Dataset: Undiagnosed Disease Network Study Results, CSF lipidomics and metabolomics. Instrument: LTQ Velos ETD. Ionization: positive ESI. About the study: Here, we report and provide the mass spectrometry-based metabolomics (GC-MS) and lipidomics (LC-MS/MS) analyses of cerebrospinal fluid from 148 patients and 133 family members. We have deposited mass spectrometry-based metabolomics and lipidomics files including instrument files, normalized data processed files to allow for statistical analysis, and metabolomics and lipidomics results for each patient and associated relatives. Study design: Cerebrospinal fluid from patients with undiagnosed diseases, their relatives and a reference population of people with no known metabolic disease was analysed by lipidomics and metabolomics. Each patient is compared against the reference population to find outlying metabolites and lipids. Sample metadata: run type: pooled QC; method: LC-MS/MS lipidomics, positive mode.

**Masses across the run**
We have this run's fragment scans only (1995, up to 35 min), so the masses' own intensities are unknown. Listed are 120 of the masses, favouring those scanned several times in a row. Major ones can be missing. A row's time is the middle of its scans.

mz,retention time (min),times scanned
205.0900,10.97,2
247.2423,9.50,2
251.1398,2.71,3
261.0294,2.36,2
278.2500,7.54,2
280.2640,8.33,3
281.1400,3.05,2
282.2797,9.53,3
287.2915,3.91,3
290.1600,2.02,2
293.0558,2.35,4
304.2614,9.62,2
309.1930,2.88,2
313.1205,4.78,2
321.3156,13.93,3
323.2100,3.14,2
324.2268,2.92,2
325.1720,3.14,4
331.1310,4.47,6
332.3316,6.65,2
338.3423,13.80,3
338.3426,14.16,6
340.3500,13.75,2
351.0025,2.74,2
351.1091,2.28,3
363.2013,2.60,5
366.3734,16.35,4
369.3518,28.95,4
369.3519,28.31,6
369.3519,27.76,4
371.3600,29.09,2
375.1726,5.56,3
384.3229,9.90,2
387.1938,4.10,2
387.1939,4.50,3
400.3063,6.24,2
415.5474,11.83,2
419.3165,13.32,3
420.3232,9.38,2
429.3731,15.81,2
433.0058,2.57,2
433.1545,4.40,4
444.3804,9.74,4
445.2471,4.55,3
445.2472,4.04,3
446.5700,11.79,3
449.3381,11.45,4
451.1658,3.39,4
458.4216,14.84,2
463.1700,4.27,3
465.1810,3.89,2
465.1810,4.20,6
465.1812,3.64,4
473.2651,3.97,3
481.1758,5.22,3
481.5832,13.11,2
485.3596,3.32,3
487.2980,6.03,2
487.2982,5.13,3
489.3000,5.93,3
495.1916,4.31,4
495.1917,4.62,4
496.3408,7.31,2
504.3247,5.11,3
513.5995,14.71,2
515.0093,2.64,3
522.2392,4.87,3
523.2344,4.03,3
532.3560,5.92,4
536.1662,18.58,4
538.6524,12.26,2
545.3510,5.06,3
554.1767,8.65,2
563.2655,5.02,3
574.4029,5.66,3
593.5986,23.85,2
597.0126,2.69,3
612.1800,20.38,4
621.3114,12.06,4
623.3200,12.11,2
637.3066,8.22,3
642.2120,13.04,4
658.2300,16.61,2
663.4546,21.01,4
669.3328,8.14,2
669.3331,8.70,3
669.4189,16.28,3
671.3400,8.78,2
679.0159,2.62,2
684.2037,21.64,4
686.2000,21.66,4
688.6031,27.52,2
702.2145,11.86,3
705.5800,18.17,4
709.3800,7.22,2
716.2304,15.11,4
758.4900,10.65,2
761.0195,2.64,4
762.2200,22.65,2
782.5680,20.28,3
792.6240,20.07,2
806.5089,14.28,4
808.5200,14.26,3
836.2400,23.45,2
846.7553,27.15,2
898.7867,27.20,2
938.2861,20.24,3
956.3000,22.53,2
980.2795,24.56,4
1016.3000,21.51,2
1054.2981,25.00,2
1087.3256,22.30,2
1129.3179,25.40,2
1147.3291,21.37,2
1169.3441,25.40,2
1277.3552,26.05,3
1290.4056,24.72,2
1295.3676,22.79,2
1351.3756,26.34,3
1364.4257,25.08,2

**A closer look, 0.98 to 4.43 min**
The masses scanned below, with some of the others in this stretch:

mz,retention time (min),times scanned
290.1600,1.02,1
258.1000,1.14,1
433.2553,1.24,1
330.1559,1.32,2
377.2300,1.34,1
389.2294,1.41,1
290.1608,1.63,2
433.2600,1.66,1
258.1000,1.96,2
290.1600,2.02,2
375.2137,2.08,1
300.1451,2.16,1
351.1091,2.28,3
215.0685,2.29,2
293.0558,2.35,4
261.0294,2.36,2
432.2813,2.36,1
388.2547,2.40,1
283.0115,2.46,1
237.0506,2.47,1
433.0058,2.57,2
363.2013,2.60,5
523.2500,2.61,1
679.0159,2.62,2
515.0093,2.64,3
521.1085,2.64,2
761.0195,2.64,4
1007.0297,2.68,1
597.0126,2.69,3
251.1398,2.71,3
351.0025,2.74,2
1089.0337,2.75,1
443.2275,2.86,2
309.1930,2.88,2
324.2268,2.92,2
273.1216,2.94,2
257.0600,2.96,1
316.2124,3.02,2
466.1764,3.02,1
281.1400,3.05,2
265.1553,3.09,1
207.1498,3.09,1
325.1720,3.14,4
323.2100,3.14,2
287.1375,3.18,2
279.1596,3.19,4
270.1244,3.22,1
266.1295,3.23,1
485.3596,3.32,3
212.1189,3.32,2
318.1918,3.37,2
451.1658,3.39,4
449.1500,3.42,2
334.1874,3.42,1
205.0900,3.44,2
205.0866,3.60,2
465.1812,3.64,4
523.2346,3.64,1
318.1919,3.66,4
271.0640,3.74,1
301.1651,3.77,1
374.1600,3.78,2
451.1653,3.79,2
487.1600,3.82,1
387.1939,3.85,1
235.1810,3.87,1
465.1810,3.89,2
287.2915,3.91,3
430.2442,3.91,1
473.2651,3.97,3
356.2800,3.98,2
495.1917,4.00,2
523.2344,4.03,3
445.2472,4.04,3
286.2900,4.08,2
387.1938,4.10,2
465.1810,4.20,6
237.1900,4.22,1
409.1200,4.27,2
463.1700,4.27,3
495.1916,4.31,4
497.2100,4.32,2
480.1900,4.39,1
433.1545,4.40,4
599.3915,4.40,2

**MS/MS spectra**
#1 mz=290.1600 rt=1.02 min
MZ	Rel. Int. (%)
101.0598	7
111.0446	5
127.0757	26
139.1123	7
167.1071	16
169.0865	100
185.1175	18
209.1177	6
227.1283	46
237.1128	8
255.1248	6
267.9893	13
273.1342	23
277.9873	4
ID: Composition C13H24NO6+; not identified further.
Annotated peaks:
101.0598: C5H9O2+
111.0446: C6H7O2+
127.0757: C7H11O2+
139.1123: C9H15O+
167.1071: C10H15O2+
169.0865: C9H13O3+
185.1175: C10H17O3+
209.1177: C12H17O3+
227.1283: C12H19O4+
237.1128: C13H17O4+
273.1342: C13H21O6+

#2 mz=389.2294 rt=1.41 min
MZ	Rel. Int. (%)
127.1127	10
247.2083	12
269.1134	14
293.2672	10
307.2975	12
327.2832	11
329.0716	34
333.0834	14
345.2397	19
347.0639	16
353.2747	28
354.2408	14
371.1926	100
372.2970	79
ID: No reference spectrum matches. Formula: undetermined. Precursor loses CO2 to 345.2397. Small ions: 127.1127 C8H15O+.

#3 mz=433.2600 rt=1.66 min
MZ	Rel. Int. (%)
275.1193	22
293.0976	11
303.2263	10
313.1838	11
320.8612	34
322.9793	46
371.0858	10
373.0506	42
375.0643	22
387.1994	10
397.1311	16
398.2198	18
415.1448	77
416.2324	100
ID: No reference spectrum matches. Formula: undetermined. Precursor loses NH3 to 416.2324.

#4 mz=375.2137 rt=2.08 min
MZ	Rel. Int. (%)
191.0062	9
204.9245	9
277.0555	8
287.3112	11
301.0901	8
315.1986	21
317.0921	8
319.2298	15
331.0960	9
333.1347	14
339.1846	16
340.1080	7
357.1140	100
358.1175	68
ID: Best ion formula, uncertain: C20H32NaO5+. A better scan would help confirm this. Some main peaks are unassigned, so the spectrum may be mixed.

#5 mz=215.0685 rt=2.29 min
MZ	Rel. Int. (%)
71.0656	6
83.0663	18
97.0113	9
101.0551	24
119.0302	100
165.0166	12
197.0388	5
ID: Best ion formula, uncertain: C11H12NaO3+. A better scan would help confirm this. Some main peaks are unassigned, so the spectrum may be mixed.

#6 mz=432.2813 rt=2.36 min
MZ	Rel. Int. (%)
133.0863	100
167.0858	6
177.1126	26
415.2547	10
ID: Nonaethylene glycol, OCCOCCOCCOCCOCCOCCOCCOCCOCCO; C18H38O10, [M+NH4]+. No standard was run.
Annotated peaks:
133.0863: C6H13O3+
167.0858: C13H11+
177.1126: C8H17O4+
415.2547: C18H39O10+
Possible structures for C18H38O10 [M+NH4]+ (probability):
Nonaethylene glycol, OCCOCCOCCOCCOCCOCCOCCOCCOCCO (92%)
none of these (8%)

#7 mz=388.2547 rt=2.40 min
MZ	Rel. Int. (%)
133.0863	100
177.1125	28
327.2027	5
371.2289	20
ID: Octaethylene glycol, OCCOCCOCCOCCOCCOCCOCCOCCO; C16H34O9, [M+NH4]+. No standard was run. Likely class: Organooxygen compounds.
Annotated peaks:
133.0863: C6H13O3+
177.1125: C8H17O4+
327.2027: C14H31O8+
371.2289: C16H35O9+
Possible structures for C16H34O9 [M+NH4]+ (probability):
Octaethylene glycol, OCCOCCOCCOCCOCCOCCOCCOCCO (92%)
none of these (8%)

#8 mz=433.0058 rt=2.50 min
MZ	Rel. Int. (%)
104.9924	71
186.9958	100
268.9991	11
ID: Likely salt cluster ion: C10H15O10Na6+.

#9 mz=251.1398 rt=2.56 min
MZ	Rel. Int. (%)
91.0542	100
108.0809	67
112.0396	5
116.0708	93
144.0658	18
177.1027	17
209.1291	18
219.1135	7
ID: Lacosamide, C13H18N2O3, [M+H]+, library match (level 2). SMILES COCC(NC(C)=O)C(=O)NCc1ccccc1.
Annotated peaks:
91.0542: C7H7+ benzyl/tropylium
108.0809: C7H10N+
112.0396: C5H6NO2+
116.0708: C5H10NO2+
144.0658: C6H10NO3+
177.1027: C10H13N2O+
209.1291: C11H17N2O2+
219.1135: C12H15N2O2+

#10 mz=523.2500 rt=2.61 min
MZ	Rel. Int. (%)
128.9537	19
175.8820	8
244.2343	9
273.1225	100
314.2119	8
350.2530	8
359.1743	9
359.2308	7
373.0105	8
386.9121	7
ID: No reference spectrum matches. Formula candidates: C22H39N2O12+ 0.12.

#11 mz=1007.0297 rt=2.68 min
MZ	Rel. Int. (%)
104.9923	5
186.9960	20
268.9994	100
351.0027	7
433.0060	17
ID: Likely salt cluster ion: C24H36O24Na13+.

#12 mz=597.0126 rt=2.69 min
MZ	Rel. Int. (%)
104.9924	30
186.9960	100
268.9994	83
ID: Likely salt cluster ion: C14H21O14Na8+.

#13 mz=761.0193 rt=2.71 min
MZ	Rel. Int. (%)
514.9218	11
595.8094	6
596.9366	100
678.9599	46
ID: Likely salt cluster ion: C18H27O18Na10+. A better scan would help confirm this.

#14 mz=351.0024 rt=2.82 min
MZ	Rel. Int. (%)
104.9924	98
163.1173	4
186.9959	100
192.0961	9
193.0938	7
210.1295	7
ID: Likely salt cluster ion: C8H12O8Na5+.

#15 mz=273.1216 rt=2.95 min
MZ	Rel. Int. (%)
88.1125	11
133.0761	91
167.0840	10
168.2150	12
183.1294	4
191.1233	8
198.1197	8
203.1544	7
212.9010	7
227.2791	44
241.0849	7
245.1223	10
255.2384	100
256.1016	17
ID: Best ion formula, uncertain: C13H18N2NaO3+. Another ion of the same compound would help confirm this.

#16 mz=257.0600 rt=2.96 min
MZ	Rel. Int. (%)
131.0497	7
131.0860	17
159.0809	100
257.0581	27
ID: Best ion formula, uncertain: C11H14O5P+.
Annotated peaks:
131.0497: C9H7O+
131.0860: C10H11+
159.0809: C11H11O+
257.0581: C11H14O5P+ precursor

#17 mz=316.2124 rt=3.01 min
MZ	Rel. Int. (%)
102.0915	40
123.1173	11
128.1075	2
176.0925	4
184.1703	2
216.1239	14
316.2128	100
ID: Tentatively COC(=O)CCC(=O)OCCN1C(C)(C)CC(O)CC1(C)C (C16H29NO5, [M+H]+). Likely class: Fatty Acyls.
Annotated peaks:
102.0915: C5H12NO+
123.1173: C9H15+
128.1075: C7H14NO+
176.0925: C7H14NO4+
184.1703: C11H22NO+
216.1239: C10H18NO4+
316.2128: C16H30NO5+ precursor
Possible structures for C16H29NO5 [M+H]+ (probability):
COC(=O)CCC(=O)OCCN1C(C)(C)CC(O)CC1(C)C (61%)
C=C(CC(=O)OC)OOCCN1C(C)(C)CC(O)CC1(C)C (7%)
COC(=O)CCC(=O)OCCN1C(C)(C)CCC(O)C1(C)C (5%)
none of these (27%)

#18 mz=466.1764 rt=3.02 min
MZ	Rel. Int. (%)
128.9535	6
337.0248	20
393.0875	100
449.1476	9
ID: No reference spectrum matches. Formula candidates: C19H34NO8P2+ 0.22.

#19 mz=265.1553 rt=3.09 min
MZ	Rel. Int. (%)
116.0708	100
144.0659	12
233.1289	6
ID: Likely formula C14H20N2O3 ([M+H]+, ion C14H21N2O3+).
Annotated peaks:
116.0708: C5H10NO2+
144.0659: C6H10NO3+
233.1289: C13H17N2O2+

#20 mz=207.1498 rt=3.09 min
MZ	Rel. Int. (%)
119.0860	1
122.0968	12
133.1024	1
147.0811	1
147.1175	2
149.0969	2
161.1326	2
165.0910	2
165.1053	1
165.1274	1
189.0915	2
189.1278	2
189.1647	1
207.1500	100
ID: Likely formula C12H18N2O ([M+H]+, ion C12H19N2O+).
Annotated peaks:
119.0860: C9H11+
122.0968: C8H12N+
133.1024: C10H13+
147.0811: C10H11O+
147.1175: C11H15+
149.0969: C10H13O+
165.1274: C11H17O+
207.1500: C12H19N2O+ precursor
Possible structures for C12H18N2O [M+H]+ (probability):
Norlidocaine, CCNCC(=O)Nc1c(C)cccc1C (10%)
2-amino-2',6'-butyroxylidide, CCC(N)C(=O)Nc1c(C)cccc1C (5%)
none of these (85%)

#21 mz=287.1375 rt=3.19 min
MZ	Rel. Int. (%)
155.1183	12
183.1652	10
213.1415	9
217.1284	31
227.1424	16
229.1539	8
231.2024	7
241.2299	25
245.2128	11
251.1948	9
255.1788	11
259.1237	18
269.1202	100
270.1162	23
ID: Best ion formula, uncertain: C14H20N2NaO3+. Another ion of the same compound would help confirm this. Some main peaks are unassigned, so the spectrum may be mixed.

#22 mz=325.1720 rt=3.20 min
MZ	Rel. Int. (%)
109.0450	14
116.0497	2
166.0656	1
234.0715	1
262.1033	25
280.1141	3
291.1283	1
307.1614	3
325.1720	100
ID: [M+H]+ of Citalopram (C20H21FN2O); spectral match. CN(C)CCCC1(c2ccc(F)cc2)OCc2cc(C#N)ccc21.
Annotated peaks:
109.0450: C7H6F+ fluorobenzyl
116.0497: C8H6N+
262.1033: C18H13FN+
280.1141: C18H15FNO+
307.1614: C20H20FN2+
325.1720: C20H22FN2O+ precursor

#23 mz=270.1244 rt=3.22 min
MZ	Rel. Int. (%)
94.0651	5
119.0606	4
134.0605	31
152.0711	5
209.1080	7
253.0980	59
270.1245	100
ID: Likely formula C15H15N3O2 ([M+H]+, ion C15H16N3O2+). Likely class: Benzene and substituted derivatives.
Annotated peaks:
94.0651: C6H8N+
119.0606: C7H7N2+
134.0605: C8H8NO+
152.0711: C8H10NO2+
209.1080: C14H13N2+
253.0980: C15H13N2O2+
270.1245: C15H16N3O2+ precursor

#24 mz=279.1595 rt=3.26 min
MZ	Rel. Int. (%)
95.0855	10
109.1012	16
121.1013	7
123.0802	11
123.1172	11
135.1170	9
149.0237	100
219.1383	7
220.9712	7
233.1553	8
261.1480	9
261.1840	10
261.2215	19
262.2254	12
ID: Likely formula C16H22O4 ([M+H]+, ion C16H23O4+). A better scan would help confirm this.
Annotated peaks:
95.0855: C7H11+
109.1012: C8H13+
121.1013: C9H13+
123.0802: C8H11O+
123.1172: C9H15+
135.1170: C10H15+
149.0237: C8H5O3+
219.1383: C14H19O2+
261.1480: C16H21O3+

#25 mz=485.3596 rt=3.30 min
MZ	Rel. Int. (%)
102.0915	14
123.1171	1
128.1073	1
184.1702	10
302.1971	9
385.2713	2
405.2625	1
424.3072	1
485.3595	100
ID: Likely formula C26H48N2O6 ([M+H]+, ion C26H49N2O6+).
Annotated peaks:
102.0915: C5H12NO+
123.1171: C9H15+
128.1073: C7H14NO+
184.1702: C11H22NO+
302.1971: C15H28NO5+
385.2713: C20H37N2O5+
424.3072: C24H42NO5+
485.3595: C26H49N2O6+ precursor
Possible structures for C26H48N2O6 [M+H]+ (probability):
CC1(C)CC(OC(=O)CCC(=O)OC2CC(C)(C)N(CCO)C(C)(C)C2)CC(C)(C)N1CCO (49%)
CCON1C(C)(C)CC(OC(=O)CCC(=O)OC2CC(C)(C)N(OCC)C(C)(C)C2)CC1(C)C (5%)
none of these (46%)

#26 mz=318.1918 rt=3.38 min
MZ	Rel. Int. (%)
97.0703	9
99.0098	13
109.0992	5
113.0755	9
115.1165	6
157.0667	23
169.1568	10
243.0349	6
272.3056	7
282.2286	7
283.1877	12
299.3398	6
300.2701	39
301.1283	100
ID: Composition C15H28NO6+; not identified further. A better scan would help confirm this. Some main peaks are unassigned, so the spectrum may be mixed.

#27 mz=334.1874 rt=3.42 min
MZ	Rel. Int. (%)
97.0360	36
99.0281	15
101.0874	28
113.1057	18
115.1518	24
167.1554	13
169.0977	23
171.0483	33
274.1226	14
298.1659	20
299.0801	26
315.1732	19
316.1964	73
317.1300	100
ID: Best ion formula, uncertain: C15H28NO7+. A better scan would help confirm this.

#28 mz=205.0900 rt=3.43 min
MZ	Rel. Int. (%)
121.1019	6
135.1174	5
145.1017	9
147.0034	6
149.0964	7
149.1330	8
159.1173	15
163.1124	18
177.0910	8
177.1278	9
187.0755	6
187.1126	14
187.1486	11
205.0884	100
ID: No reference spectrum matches. Formula: undetermined.

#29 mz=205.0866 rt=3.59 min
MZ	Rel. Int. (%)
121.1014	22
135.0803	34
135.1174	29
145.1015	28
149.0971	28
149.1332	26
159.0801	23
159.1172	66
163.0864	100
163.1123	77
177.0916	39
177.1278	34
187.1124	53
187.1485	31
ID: Best ion formula, uncertain: C12H13O3+. A better scan would help confirm this.

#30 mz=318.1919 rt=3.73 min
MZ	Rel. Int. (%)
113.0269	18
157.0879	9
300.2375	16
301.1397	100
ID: Best ion formula, uncertain: C15H28NO6+. A better scan would help confirm this. Some main peaks are unassigned, so the spectrum may be mixed.

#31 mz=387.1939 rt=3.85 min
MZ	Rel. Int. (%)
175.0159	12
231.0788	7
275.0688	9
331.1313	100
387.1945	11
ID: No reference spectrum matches. Formula candidates: C19H32O6P+ 0.55; C24H28NaO3+ 0.08. If right, neutral C19H31O6P, [M+H]+. Assuming C19H32O6P+: assigned ions: 331.1313 C15H24O6P+, 275.0688 C11H16O6P+, 231.0788 C10H16O4P+, 175.0159 C6H8O4P+. Precursor loses C4H8 to 331.1313.

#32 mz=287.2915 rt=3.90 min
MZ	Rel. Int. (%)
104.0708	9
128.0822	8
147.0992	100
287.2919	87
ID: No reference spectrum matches. Formula: undetermined.

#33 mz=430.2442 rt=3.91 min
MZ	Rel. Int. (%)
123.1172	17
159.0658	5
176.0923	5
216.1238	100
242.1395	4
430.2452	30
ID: Likely COC(=O)CCC(=O)OCCN1C(C)(C)CC(OC(=O)CCC(=O)OC)CC1(C)C (C21H35NO8, [M+H]+).
Annotated peaks:
123.1172: C9H15+
159.0658: C7H11O4+
176.0923: C7H14NO4+
216.1238: C10H18NO4+
242.1395: C12H20NO4+
430.2452: C21H36NO8+ precursor
Possible structures for C21H35NO8 [M+H]+ (probability):
COC(=O)CCC(=O)OCCN1C(C)(C)CC(OC(=O)CCC(=O)OC)CC1(C)C (77%)
none of these (23%)

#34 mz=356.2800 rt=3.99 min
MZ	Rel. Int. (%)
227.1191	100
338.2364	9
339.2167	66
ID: Best ion formula, uncertain: C20H38NO4+. Some main peaks are unassigned, so the spectrum may be mixed.

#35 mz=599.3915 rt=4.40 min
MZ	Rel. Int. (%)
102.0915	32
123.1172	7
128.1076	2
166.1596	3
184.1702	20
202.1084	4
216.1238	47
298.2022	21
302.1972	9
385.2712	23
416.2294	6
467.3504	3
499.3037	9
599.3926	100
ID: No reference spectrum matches. Formula candidates: C31H55N2O9+ 0.46. Small ions: 166.1596 C11H20N+, 123.1172 C9H15+, 102.0915 C5H12NO+.

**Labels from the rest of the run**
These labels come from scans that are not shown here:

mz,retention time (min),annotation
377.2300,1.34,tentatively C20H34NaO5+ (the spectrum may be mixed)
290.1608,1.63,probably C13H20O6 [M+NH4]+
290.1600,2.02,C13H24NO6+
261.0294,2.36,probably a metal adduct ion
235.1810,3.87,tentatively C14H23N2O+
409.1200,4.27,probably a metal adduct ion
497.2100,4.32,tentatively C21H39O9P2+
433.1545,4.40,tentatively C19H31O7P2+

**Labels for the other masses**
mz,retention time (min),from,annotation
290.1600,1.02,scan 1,C13H24NO6+
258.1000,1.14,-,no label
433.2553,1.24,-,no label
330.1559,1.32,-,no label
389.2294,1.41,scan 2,no label
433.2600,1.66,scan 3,no label
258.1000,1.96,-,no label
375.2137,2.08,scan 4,tentatively C20H32NaO5+ (the spectrum may be mixed)
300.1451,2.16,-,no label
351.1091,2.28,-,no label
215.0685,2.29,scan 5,tentatively C11H12NaO3+ (the spectrum may be mixed)
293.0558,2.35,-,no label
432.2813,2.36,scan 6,"Nonaethylene glycol, C18H38O10 [M+NH4]+, usually a lab contaminant"
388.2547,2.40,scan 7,"Octaethylene glycol, C16H34O9 [M+NH4]+, usually a lab contaminant"
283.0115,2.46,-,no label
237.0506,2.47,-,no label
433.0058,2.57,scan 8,probably a salt cluster ion
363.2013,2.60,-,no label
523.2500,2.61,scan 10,no label
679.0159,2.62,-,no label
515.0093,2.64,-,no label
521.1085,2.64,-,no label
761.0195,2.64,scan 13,probably a salt cluster ion
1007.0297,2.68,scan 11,probably a salt cluster ion
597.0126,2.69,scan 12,probably a salt cluster ion
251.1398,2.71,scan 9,"putatively Lacosamide, C13H18N2O3 [M+H]+"
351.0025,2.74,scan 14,probably a salt cluster ion
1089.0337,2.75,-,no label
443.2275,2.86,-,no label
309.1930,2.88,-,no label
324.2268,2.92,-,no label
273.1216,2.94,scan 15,tentatively C13H18N2NaO3+
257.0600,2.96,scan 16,tentatively C11H14O5P+
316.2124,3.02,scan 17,"tentatively COC(=O)CCC(=O)OCCN1C(C)(C)CC(O)CC1(C)C, C16H29NO5 [M+H]+, usually a lab contaminant"
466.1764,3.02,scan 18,no label
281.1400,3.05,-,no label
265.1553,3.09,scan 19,probably C14H20N2O3 [M+H]+
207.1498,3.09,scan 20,probably C12H18N2O [M+H]+
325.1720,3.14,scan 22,"putatively Citalopram, C20H21FN2O [M+H]+"
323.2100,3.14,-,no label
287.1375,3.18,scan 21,tentatively C14H20N2NaO3+ (the spectrum may be mixed)
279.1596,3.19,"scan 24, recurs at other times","probably C16H22O4 [M+H]+ (perhaps background, or a peak's tail)"
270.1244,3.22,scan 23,probably C15H15N3O2 [M+H]+
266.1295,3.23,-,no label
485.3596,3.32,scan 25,probably C26H48N2O6 [M+H]+
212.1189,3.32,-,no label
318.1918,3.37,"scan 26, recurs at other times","probably C15H28NO6+ (the spectrum may be mixed) (perhaps background, or a peak's tail)"
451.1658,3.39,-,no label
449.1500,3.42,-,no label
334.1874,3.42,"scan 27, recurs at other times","tentatively C15H28NO7+ (perhaps background, or a peak's tail)"
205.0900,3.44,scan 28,no label
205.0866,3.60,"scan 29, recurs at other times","tentatively C12H13O3+ (perhaps background, or a peak's tail)"
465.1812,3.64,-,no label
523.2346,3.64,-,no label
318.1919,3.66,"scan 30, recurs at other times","tentatively C15H28NO6+ (the spectrum may be mixed) (perhaps background, or a peak's tail)"
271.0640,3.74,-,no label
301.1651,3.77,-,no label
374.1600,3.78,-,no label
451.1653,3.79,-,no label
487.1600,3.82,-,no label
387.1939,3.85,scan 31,no label
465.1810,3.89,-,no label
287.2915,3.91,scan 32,no label
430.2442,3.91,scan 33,"likely COC(=O)CCC(=O)OCCN1C(C)(C)CC(OC(=O)CCC(=O)OC)CC1(C)C, C21H35NO8 [M+H]+, usually a lab contaminant"
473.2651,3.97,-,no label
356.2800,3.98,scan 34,tentatively C20H38NO4+ (the spectrum may be mixed)
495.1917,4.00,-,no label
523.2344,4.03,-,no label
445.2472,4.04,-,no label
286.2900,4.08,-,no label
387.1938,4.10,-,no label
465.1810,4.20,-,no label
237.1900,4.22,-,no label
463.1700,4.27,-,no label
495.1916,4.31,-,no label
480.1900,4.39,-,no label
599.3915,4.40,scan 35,no label